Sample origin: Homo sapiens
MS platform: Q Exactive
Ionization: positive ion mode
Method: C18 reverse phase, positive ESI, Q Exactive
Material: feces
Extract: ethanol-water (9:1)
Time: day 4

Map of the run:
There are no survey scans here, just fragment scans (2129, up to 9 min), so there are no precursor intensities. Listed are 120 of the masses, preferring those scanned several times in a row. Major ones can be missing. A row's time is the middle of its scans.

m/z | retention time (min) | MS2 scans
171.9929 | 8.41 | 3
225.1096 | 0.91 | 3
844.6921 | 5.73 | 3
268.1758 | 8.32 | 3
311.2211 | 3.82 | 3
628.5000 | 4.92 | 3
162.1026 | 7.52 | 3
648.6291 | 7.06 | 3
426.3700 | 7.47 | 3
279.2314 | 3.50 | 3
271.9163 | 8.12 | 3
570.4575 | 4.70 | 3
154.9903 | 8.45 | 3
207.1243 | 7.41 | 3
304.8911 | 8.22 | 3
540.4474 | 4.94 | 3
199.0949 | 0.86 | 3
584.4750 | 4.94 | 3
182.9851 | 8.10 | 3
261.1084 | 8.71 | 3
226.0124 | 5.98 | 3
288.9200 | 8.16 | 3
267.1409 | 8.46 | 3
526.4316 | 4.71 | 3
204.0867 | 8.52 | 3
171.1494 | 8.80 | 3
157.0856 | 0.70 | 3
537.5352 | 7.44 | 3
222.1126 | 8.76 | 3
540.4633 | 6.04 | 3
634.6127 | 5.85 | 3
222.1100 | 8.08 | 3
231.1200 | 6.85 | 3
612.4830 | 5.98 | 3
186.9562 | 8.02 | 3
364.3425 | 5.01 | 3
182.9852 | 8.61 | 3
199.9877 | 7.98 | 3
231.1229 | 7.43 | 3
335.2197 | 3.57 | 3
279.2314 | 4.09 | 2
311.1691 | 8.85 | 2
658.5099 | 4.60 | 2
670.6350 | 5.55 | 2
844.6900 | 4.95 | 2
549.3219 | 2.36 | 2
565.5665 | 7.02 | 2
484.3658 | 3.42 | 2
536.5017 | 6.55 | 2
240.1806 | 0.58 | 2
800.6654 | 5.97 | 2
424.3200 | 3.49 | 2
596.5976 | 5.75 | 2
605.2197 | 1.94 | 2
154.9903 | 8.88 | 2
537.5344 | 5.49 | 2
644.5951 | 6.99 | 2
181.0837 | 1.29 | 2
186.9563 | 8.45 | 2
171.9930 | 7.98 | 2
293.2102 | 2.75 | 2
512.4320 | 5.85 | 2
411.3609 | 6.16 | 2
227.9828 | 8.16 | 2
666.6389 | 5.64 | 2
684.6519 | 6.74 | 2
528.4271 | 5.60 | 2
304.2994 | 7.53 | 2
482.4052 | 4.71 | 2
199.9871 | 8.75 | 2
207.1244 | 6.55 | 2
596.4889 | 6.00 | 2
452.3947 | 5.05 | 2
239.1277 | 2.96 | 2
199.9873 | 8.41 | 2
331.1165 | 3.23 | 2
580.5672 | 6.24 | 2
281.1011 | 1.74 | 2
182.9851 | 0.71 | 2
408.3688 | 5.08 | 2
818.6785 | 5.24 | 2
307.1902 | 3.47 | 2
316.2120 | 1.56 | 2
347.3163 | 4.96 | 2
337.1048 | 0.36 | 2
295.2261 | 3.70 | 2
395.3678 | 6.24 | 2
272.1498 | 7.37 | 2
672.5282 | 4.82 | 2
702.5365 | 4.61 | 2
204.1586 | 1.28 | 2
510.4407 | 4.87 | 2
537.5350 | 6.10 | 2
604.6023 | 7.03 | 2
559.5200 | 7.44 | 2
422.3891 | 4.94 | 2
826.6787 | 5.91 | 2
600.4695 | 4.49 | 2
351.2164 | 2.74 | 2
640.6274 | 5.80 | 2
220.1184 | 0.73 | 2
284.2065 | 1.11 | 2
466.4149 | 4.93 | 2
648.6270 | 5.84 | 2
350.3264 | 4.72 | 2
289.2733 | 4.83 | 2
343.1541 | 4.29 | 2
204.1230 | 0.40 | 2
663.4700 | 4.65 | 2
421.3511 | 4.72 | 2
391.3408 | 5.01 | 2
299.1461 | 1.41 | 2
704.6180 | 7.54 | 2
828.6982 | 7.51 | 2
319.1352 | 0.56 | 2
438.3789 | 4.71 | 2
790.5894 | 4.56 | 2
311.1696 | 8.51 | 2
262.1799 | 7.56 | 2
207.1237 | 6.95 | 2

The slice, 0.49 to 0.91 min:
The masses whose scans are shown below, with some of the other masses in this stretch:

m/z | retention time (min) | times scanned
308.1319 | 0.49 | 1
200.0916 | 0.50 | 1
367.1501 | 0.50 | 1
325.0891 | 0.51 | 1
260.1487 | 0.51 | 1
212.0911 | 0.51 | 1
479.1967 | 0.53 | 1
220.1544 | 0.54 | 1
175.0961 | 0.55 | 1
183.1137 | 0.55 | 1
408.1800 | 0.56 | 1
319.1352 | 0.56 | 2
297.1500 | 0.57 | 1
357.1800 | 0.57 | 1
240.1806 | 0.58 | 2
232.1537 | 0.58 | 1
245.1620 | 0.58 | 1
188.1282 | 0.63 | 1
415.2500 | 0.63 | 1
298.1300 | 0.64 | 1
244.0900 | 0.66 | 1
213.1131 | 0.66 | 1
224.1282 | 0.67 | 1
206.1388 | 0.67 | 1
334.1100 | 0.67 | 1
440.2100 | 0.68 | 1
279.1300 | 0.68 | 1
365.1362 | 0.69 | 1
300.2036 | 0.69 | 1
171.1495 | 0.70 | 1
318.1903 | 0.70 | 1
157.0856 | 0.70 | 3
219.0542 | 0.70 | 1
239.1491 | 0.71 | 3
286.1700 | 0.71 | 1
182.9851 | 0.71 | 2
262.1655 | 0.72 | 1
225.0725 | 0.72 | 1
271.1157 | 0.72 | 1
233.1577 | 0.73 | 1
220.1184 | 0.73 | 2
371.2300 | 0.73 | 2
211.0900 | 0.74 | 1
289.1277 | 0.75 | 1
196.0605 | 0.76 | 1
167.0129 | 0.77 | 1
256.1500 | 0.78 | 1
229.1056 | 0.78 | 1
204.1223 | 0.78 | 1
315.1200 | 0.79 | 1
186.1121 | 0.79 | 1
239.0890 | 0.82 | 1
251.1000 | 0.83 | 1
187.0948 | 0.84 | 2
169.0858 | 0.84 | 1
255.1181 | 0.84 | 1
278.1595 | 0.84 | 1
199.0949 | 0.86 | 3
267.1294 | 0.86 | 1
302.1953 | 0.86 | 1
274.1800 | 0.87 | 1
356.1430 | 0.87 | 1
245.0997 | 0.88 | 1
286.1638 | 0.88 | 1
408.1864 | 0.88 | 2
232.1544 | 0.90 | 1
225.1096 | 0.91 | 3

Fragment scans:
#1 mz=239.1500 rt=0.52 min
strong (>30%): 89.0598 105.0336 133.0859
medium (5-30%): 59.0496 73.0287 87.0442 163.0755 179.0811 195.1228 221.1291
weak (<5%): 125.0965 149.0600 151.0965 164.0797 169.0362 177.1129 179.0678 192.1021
[M+H]+ of C10H22O6; probably pentaethylene glycol, OCCOCCOCCOCCOCCO or a near isomer. Estimated probability 0.72. Class: Organooxygen compounds.
Structure candidates for C10H22O6 [M+H]+, most likely first:
  pentaethylene glycol, OCCOCCOCCOCCOCCO 45%
  none of these 55%
Peaks:
  59.0496 = C3H7O+ (loss of C7H16O5)
  73.0287 = C3H5O2+
  87.0442 = C4H7O2+
  89.0598 = C4H9O2+ (loss of C6H14O4)
  105.0336 = C7H5O+
  133.0859 = C6H13O3+ (loss of C4H10O3)
  151.0965 = C6H15O4+ (loss of C4H8O2)
  177.1129 = C8H17O4+ (loss of C2H6O2)
  195.1228 = C8H19O5+ (loss of C2H4O)

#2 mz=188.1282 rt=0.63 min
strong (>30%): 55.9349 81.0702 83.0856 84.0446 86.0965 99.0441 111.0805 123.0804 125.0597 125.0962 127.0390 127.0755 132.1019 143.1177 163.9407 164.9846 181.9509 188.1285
C9H18NO3+; most likely C9H17NO3 as [M+H]+. No structure assigned. Estimated probability 0.81.
Structure candidates for C9H17NO3 [M+H]+, most likely first:
  4-methyl-2-(propanoylamino)pentanoic acid, CCC(=O)NC(CC(C)C)C(=O)O 23%
  none of these 77%
Peaks:
  81.0702 = C6H9+ (loss of C3H9NO3)
  83.0856 = C6H11+ (loss of C3H7NO3)
  84.0446 = C4H6NO+ (loss of C5H12O2)
  86.0965 = C5H12N+ (loss of C4H6O3)
  99.0441 = C5H7O2+ (loss of C4H11NO)
  111.0805 = C7H11O+ (loss of C2H7NO2)
  123.0804 = C8H11O+
  125.0597 = C7H9O2+
  125.0962 = C8H13O+ (loss of CH5NO2)
  127.0755 = C7H11O2+ (loss of C2H7NO)
  132.1019 = C6H14NO2+ (loss of C3H4O)
  188.1285 = C9H18NO3+ precursor

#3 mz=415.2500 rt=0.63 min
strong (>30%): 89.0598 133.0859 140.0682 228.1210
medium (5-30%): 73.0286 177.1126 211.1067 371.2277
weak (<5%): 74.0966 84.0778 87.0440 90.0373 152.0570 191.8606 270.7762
Fragments with one fitting formula: 89.0598 C4H9O2+, 73.0286 C3H5O2+. No formula scored well. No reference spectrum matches.

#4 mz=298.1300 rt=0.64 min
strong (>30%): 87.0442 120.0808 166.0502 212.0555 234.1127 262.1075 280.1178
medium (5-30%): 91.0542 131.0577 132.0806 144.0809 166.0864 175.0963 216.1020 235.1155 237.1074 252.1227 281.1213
Ion formula probably C14H20NO6+. A better scan would help confirm this. Estimated probability 0.71.
Peaks:
  87.0442 = C4H7O2+
  91.0542 = C7H7+
  120.0808 = C8H10N+ (loss of C6H10O6)
  132.0806 = C9H10N+ (loss of C5H10O6)
  144.0809 = C10H10N+ (loss of C4H10O6)
  166.0502 = C8H8NO3+ (loss of C6H12O3)
  166.0864 = C9H12NO2+ (loss of C5H8O4)
  175.0963 = C8H15O4+ (loss of C6H5NO2)
  212.0555 = C9H10NO5+ (loss of C5H10O)
  216.1020 = C13H14NO2+
  234.1127 = C13H16NO3+ (loss of CH2O2 + H2O)
  252.1227 = C13H18NO4+ (loss of CH2O2)
  262.1075 = C14H16NO4+ (loss of 2 H2O)
  280.1178 = C14H18NO5+ (loss of H2O)

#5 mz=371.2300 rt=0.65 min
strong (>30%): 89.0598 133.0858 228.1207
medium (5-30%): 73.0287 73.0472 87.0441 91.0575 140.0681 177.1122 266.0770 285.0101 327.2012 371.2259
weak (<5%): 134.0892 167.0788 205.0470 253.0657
[M+H]+ of C16H34O9, probably Octaethylene glycol, OCCOCCOCCOCCOCCOCCOCCOCCO. A better scan would help confirm this. Estimated probability 0.75.
Structure candidates for C16H34O9 [M+H]+, most likely first:
  Octaethylene glycol, OCCOCCOCCOCCOCCOCCOCCOCCO 75%
  none of these 25%
Peaks:
  73.0287 = C3H5O2+
  87.0441 = C4H7O2+
  89.0598 = C4H9O2+ (piece *CCOCCO)
  133.0858 = C6H13O3+ (piece *CCOCCOCCO)
  177.1122 = C8H17O4+ (piece *CCOCCOCCOCCO)
  327.2012 = C14H31O8+ (loss of C2H4O)
  371.2259 = C16H35O9+ precursor

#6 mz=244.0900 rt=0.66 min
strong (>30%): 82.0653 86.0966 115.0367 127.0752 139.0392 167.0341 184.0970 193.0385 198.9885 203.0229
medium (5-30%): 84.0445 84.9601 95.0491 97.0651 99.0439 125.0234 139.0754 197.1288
Fragments with one fitting formula: 84.0445 C4H6NO+. No formula scored well. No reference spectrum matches.

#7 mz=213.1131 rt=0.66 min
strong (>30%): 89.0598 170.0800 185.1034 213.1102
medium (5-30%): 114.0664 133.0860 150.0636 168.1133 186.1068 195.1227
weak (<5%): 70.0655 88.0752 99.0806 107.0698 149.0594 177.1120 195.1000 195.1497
Ion formula probably C11H17O4+. A better scan would help confirm this. Much of the strong signal is not assigned to this ion.

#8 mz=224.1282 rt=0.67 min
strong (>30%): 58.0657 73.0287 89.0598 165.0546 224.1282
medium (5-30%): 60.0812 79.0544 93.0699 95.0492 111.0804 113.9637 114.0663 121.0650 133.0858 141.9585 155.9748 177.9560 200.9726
The ion is C12H18NO3+. Estimated probability 0.99.
Peaks:
  58.0657 = C3H8N+ (loss of C9H10O3)
  60.0812 = C3H10N+ (loss of C9H8O3)
  73.0287 = C3H5O2+ (loss of C9H13NO)
  79.0544 = C6H7+ (loss of C6H11NO3)
  93.0699 = C7H9+ (loss of C5H9NO3)
  95.0492 = C6H7O+ (loss of C6H11NO2)
  111.0804 = C7H11O+ (loss of C5H7NO2)
  121.0650 = C8H9O+ (loss of C4H9NO2)
  165.0546 = C9H9O3+ (loss of C3H9N)
  224.1282 = C12H18NO3+ precursor

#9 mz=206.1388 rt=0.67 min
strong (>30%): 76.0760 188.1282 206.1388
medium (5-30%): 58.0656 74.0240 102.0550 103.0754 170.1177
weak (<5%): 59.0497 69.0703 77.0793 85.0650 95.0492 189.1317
Level 2: Dexpanthenol | C9H19NO4 | [M+H]+ | C(O)C(C)(C)C(O)C(=O)NCCCO. (Lipids and lipid-like molecules / Fatty Acyls).
Peaks:
  58.0656 = C3H8N+ (loss of C6H12O4)
  59.0497 = C3H7O+ (loss of C6H13NO3)
  69.0703 = C5H9+ (loss of C4H11NO4)
  74.0240 = C2H4NO2+ (loss of C7H16O2)
  76.0760 = C3H10NO+ (loss of C6H10O3)
  85.0650 = C5H9O+ (loss of C4H11NO3)
  95.0492 = C6H7O+
  102.0550 = C4H8NO2+ (piece *C(=O)NCCCO)
  103.0754 = C5H11O2+ (piece *C(O)C(C)(C)CO)
  170.1177 = C9H16NO2+ (loss of 2 H2O)
  188.1282 = C9H18NO3+ (loss of H2O)
  206.1388 = C9H20NO4+ precursor

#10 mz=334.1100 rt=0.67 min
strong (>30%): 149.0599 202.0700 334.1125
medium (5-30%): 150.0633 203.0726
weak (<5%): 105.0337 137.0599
C12H17N5NaO5+; most likely C12H17N5O5 as [M+Na]+. No structure assigned. Estimated probability 0.92. Class: Purine nucleosides.
Peaks:
  137.0599 = C8H9O2+ (loss of C4H8N5NaO3)
  149.0599 = C9H9O2+ (loss of C3H8N5NaO3)
  202.0700 = C7H9N5NaO+ (loss of C5H8O4)
  334.1125 = C12H17N5NaO5+ precursor

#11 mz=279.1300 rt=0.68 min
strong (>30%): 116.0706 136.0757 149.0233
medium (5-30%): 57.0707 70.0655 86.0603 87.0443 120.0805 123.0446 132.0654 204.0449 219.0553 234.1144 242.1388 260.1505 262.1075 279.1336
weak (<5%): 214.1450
Fragments with one fitting formula: 132.0654 C5H10NO3+, 120.0805 C8H10N+, 116.0706 C5H10NO2+, 87.0443 C4H7O2+, 86.0603 C4H8NO+, 70.0655 C4H8N+, 57.0707 C4H9+. No formula scored well. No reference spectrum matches.

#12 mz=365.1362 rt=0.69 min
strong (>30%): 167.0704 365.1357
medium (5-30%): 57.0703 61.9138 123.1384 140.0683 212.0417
Ion formula probably C20H22NaO5+. A better scan would help confirm this. Estimated probability 0.77.
Peaks:
  57.0703 = C4H9+
  167.0704 = C9H11O3+ (loss of C11H11NaO2)
  365.1357 = C20H22NaO5+ precursor

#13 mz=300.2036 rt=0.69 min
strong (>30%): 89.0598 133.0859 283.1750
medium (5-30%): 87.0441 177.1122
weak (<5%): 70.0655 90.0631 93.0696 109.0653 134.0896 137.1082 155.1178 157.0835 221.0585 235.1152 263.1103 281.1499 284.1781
Hexaethylene glycol, OCCOCCOCCOCCOCCOCCO; C12H26O7, [M+NH4]+. No standard was run. Estimated probability 0.91. Class: Organooxygen compounds.
Structure candidates for C12H26O7 [M+NH4]+, most likely first:
  Hexaethylene glycol, OCCOCCOCCOCCOCCOCCO 91%
  none of these 9%
Peaks:
  87.0441 = C4H7O2+
  89.0598 = C4H9O2+ (piece *CCOCCO)
  133.0859 = C6H13O3+ (piece *CCOCCOCCO)
  283.1750 = C12H27O7+ (loss of NH3)

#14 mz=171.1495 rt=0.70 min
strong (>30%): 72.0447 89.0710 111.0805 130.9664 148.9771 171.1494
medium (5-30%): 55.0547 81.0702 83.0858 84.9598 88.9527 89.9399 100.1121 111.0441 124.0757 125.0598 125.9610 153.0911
Ion formula probably C9H19N2O+. Much of the strong signal is not assigned to this ion.

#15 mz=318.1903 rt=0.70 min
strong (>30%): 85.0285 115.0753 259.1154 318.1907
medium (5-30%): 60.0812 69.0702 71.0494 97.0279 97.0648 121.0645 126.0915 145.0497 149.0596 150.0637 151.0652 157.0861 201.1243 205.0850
Lipid: CAR 8:1;O2 (C15H27NO6, [M+H]+).
Peaks:
  60.0812 = C3H10N+
  69.0702 = C5H9+
  71.0494 = C4H7O+
  85.0285 = C4H5O2+
  97.0279 = C5H5O2+
  97.0648 = C6H9O+
  115.0753 = C6H11O2+
  121.0645 = C8H9O+
  126.0915 = C7H12NO+ (loss of C8H16O5)
  145.0497 = C6H9O4+ (loss of C9H19NO2)
  149.0596 = C9H9O2+
  157.0861 = C8H13O3+ (loss of C7H15NO3)
  205.0850 = C12H13O3+
  318.1907 = C15H28NO6+ precursor

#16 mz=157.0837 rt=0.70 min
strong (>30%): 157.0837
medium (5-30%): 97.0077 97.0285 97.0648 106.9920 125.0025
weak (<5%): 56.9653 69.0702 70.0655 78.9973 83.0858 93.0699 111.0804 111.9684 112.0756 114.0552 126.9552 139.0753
Ion formula probably C6H14NaO3+.

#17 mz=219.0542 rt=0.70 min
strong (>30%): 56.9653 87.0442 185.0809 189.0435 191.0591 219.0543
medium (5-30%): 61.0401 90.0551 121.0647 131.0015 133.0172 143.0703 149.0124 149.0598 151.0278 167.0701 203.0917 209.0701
Likely calcium adduct ion: CaC7H15O5+. A better scan would help confirm this. Estimated probability 0.95.

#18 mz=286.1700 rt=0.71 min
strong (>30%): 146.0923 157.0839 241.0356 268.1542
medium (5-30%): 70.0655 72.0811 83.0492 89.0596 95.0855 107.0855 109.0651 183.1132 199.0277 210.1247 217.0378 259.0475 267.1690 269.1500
Fragments with one fitting formula: 107.0855 C8H11+, 95.0855 C7H11+, 72.0811 C4H10N+, 70.0655 C4H8N+. No formula scored well. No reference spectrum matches.

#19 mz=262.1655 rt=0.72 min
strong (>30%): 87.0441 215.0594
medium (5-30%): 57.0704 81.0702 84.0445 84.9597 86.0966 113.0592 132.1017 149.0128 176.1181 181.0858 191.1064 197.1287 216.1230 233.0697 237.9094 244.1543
Ion formula probably C12H24NO5+. Estimated probability 0.79.
Peaks:
  57.0704 = C4H9+
  81.0702 = C6H9+ (loss of C6H15NO5)
  84.0445 = C4H6NO+ (loss of C8H18O4)
  86.0966 = C5H12N+ (loss of C7H12O5)
  87.0441 = C4H7O2+ (loss of C8H17NO3)
  113.0592 = C6H9O2+ (loss of C6H15NO3)
  132.1017 = C6H14NO2+ (loss of C6H10O3)
  181.0858 = C10H13O3+
  191.1064 = C12H15O2+
  216.1230 = C10H18NO4+ (loss of C2H6O)
  244.1543 = C12H22NO4+ (loss of H2O)

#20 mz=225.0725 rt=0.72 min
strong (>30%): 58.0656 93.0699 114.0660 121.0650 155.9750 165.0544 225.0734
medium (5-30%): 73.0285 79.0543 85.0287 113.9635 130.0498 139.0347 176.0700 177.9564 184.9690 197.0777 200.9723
Ion formula probably C9H14NaO5+. A better scan would help confirm this.

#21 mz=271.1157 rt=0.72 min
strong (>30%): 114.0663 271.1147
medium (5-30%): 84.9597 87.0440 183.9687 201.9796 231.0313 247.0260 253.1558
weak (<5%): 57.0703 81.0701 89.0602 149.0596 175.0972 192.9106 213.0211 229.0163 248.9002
The ion is C11H20NaO6+. A better scan would help confirm this.

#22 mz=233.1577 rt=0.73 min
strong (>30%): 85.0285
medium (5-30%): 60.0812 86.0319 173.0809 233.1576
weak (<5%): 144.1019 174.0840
The ion is C11H22NO4+. Estimated probability 0.98. Class: Fatty Acyls. What was isolated is the M+1 isotope of that ion.

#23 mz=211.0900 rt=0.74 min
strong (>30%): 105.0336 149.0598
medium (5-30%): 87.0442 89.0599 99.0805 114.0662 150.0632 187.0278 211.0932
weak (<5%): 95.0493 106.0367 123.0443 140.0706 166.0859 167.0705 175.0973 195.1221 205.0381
No formula scored well. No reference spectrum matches.

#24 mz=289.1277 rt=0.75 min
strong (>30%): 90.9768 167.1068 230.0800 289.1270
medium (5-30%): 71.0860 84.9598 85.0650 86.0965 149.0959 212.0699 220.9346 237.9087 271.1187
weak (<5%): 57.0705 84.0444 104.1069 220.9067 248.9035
Neutral losses: H2O to 271.1187. Fragments with one fitting formula: 104.1069 C5H14NO+, 86.0965 C5H12N+, 84.0444 C4H6NO+, 71.0860 C5H11+, 57.0705 C4H9+. No formula scored well. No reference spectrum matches.

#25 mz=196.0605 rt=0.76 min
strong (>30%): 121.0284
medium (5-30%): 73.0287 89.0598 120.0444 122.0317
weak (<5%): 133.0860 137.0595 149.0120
C9H10NO4+; most likely C9H9NO4 as [M+H]+. No structure assigned. Estimated probability 0.94. Class: Benzene and substituted derivatives.
Structure candidates for C9H9NO4 [M+H]+, most likely first:
  Salicyluric acid, O=C(O)CNC(=O)c1ccccc1O 9%
  4-Hydroxyhippuric acid, O=C(O)CNC(=O)c1ccc(O)cc1 5%
  m-Hydroxyhippuric acid, O=C(O)CNC(=O)c1cccc(O)c1 4%
  none of these 82%
Peaks:
  73.0287 = C3H5O2+ (loss of C6H5NO2)
  120.0444 = C7H6NO+ (loss of C2H4O3)
  121.0284 = C7H5O2+ (loss of C2H5NO2)

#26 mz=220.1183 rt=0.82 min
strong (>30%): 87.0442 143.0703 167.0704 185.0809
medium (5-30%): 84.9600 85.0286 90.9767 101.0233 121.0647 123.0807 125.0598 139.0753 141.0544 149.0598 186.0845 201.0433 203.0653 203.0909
C9H18NO5+; most likely C9H14O5 as [M+NH4]+. No structure assigned. Estimated probability 0.98.
Peaks:
  85.0286 = C4H5O2+ (loss of C5H13NO3)
  87.0442 = C4H7O2+ (loss of C5H11NO3)
  101.0233 = C4H5O3+ (loss of C5H13NO2)
  121.0647 = C8H9O+
  123.0807 = C8H11O+
  125.0598 = C7H9O2+
  139.0753 = C8H11O2+
  141.0544 = C7H9O3+
  143.0703 = C7H11O3+ (loss of C2H7NO2)
  149.0598 = C9H9O2+
  167.0704 = C9H11O3+ (loss of 2 H2O + NH3)
  185.0809 = C9H13O4+ (loss of H2O + NH3)
  203.0909 = C9H15O5+ (loss of NH3)

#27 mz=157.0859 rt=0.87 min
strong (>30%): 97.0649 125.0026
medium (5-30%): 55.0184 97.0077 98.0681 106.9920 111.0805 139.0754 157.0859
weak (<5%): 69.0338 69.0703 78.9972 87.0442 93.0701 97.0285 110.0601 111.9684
C8H13O3+; most likely C8H12O3 as [M+H]+. No structure assigned. Estimated probability 0.86.
Structure candidates for C8H12O3 [M+H]+, most likely first:
  6-(2-oxopropyl)oxan-2-one, CC(=O)CC1CCCC(=O)O1 14%
  5-butanoyloxolan-2-one, CCCC(=O)C1CCC(=O)O1 8%
  3-(3-oxobutyl)oxolan-2-one, CC(=O)CCC1CCOC1=O 4%
  none of these 74%
Peaks:
  55.0184 = C3H3O+ (loss of C5H10O2)
  97.0649 = C6H9O+ (loss of C2H4O2)
  111.0805 = C7H11O+ (loss of CH2O2)
  139.0754 = C8H11O2+ (loss of H2O)
  157.0859 = C8H13O3+ precursor

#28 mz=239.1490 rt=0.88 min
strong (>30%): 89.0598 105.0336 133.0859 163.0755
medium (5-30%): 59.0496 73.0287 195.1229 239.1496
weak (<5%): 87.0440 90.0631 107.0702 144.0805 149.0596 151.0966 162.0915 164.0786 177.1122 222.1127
The ion is C10H23O6+. Estimated probability 1.00. Class: Organooxygen compounds. Possibly formed in the source.
Peaks:
  59.0496 = C3H7O+ (loss of C7H16O5)
  73.0287 = C3H5O2+
  89.0598 = C4H9O2+ (loss of C6H14O4)
  105.0336 = C7H5O+
  133.0859 = C6H13O3+ (loss of C4H10O3)
  151.0966 = C6H15O4+ (loss of C4H8O2)
  177.1122 = C8H17O4+ (loss of C2H6O2)
  195.1229 = C8H19O5+ (loss of C2H4O)
  239.1496 = C10H23O6+ precursor

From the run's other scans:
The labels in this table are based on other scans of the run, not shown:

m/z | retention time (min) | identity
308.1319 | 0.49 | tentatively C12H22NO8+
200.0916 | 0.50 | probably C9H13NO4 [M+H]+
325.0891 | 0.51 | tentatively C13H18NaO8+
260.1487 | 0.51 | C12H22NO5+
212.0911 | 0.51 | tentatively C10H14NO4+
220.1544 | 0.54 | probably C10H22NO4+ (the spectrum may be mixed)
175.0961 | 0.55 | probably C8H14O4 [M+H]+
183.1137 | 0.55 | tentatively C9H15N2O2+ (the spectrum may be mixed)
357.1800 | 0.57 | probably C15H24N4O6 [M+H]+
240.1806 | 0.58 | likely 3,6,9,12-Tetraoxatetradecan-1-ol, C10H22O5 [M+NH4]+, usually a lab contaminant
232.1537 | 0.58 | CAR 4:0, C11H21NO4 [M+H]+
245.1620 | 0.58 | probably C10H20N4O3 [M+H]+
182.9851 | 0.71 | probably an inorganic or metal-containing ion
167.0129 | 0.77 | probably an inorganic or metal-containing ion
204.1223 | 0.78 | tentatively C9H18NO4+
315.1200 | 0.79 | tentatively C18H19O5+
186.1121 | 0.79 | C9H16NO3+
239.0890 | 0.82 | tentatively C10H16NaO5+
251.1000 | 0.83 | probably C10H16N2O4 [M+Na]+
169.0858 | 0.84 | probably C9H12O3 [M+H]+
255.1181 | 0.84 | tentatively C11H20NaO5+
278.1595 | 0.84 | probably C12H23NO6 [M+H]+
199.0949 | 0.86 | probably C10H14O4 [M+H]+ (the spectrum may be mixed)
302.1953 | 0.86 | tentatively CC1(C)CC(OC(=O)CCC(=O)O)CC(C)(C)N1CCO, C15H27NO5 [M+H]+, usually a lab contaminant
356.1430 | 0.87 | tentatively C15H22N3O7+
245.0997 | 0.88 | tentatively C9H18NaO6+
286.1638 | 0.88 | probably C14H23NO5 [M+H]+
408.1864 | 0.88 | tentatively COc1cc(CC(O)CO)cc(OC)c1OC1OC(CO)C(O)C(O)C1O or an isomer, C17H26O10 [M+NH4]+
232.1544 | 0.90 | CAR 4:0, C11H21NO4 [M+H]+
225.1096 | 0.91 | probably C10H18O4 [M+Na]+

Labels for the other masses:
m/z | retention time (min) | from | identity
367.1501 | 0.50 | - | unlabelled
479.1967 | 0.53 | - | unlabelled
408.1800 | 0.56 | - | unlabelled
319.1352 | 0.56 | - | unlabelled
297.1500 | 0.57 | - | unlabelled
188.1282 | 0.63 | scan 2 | probably C9H17NO3 [M+H]+
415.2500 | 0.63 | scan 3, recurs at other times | unlabelled (perhaps background, or a peak's tail)
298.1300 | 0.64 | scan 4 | tentatively C14H20NO6+
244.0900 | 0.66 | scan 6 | unlabelled
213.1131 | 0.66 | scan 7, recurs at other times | tentatively C11H17O4+ (the spectrum may be mixed) (perhaps background, or a peak's tail)
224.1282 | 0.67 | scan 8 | C12H18NO3+
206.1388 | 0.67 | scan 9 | putatively Dexpanthenol, C9H19NO4 [M+H]+
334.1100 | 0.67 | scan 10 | probably C12H17N5O5 [M+Na]+
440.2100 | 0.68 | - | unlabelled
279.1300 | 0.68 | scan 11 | unlabelled
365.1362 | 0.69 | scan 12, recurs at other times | tentatively C20H22NaO5+ (perhaps background, or a peak's tail)
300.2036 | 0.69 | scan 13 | Hexaethylene glycol, C12H26O7 [M+NH4]+, usually a lab contaminant
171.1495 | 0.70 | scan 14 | tentatively C9H19N2O+ (the spectrum may be mixed)
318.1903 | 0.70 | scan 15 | CAR 8:1;O2, C15H27NO6 [M+H]+
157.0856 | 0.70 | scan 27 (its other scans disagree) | probably C8H12O3 [M+H]+
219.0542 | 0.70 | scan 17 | probably a calcium adduct ion
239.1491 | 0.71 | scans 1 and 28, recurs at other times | likely pentaethylene glycol or an isomer, C10H22O6 [M+H]+, usually a lab contaminant (perhaps background, or a peak's tail)
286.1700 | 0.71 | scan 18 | unlabelled
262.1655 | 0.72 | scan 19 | tentatively C12H24NO5+
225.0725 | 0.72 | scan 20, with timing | probably [M+Na]+ of the molecule that gives 220.1184 (C9H14O5)
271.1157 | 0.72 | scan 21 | probably C11H20NaO6+
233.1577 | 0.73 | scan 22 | perhaps an isotope peak of C11H22NO4+
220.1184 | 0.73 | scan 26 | probably C9H14O5 [M+NH4]+
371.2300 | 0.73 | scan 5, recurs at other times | likely Octaethylene glycol, C16H34O9 [M+H]+, usually a lab contaminant (perhaps background, or a peak's tail)
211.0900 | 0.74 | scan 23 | unlabelled
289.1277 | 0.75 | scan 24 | unlabelled
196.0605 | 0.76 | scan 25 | probably C9H9NO4 [M+H]+
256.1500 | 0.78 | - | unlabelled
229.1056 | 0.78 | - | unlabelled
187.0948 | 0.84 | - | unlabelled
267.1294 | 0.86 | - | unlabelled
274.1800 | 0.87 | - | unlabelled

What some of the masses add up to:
- At 0.73 min, 2 masses probably come from one molecule, C9H14O5: 220.1184 [M+NH4]+ and 225.0725 [M+Na]+.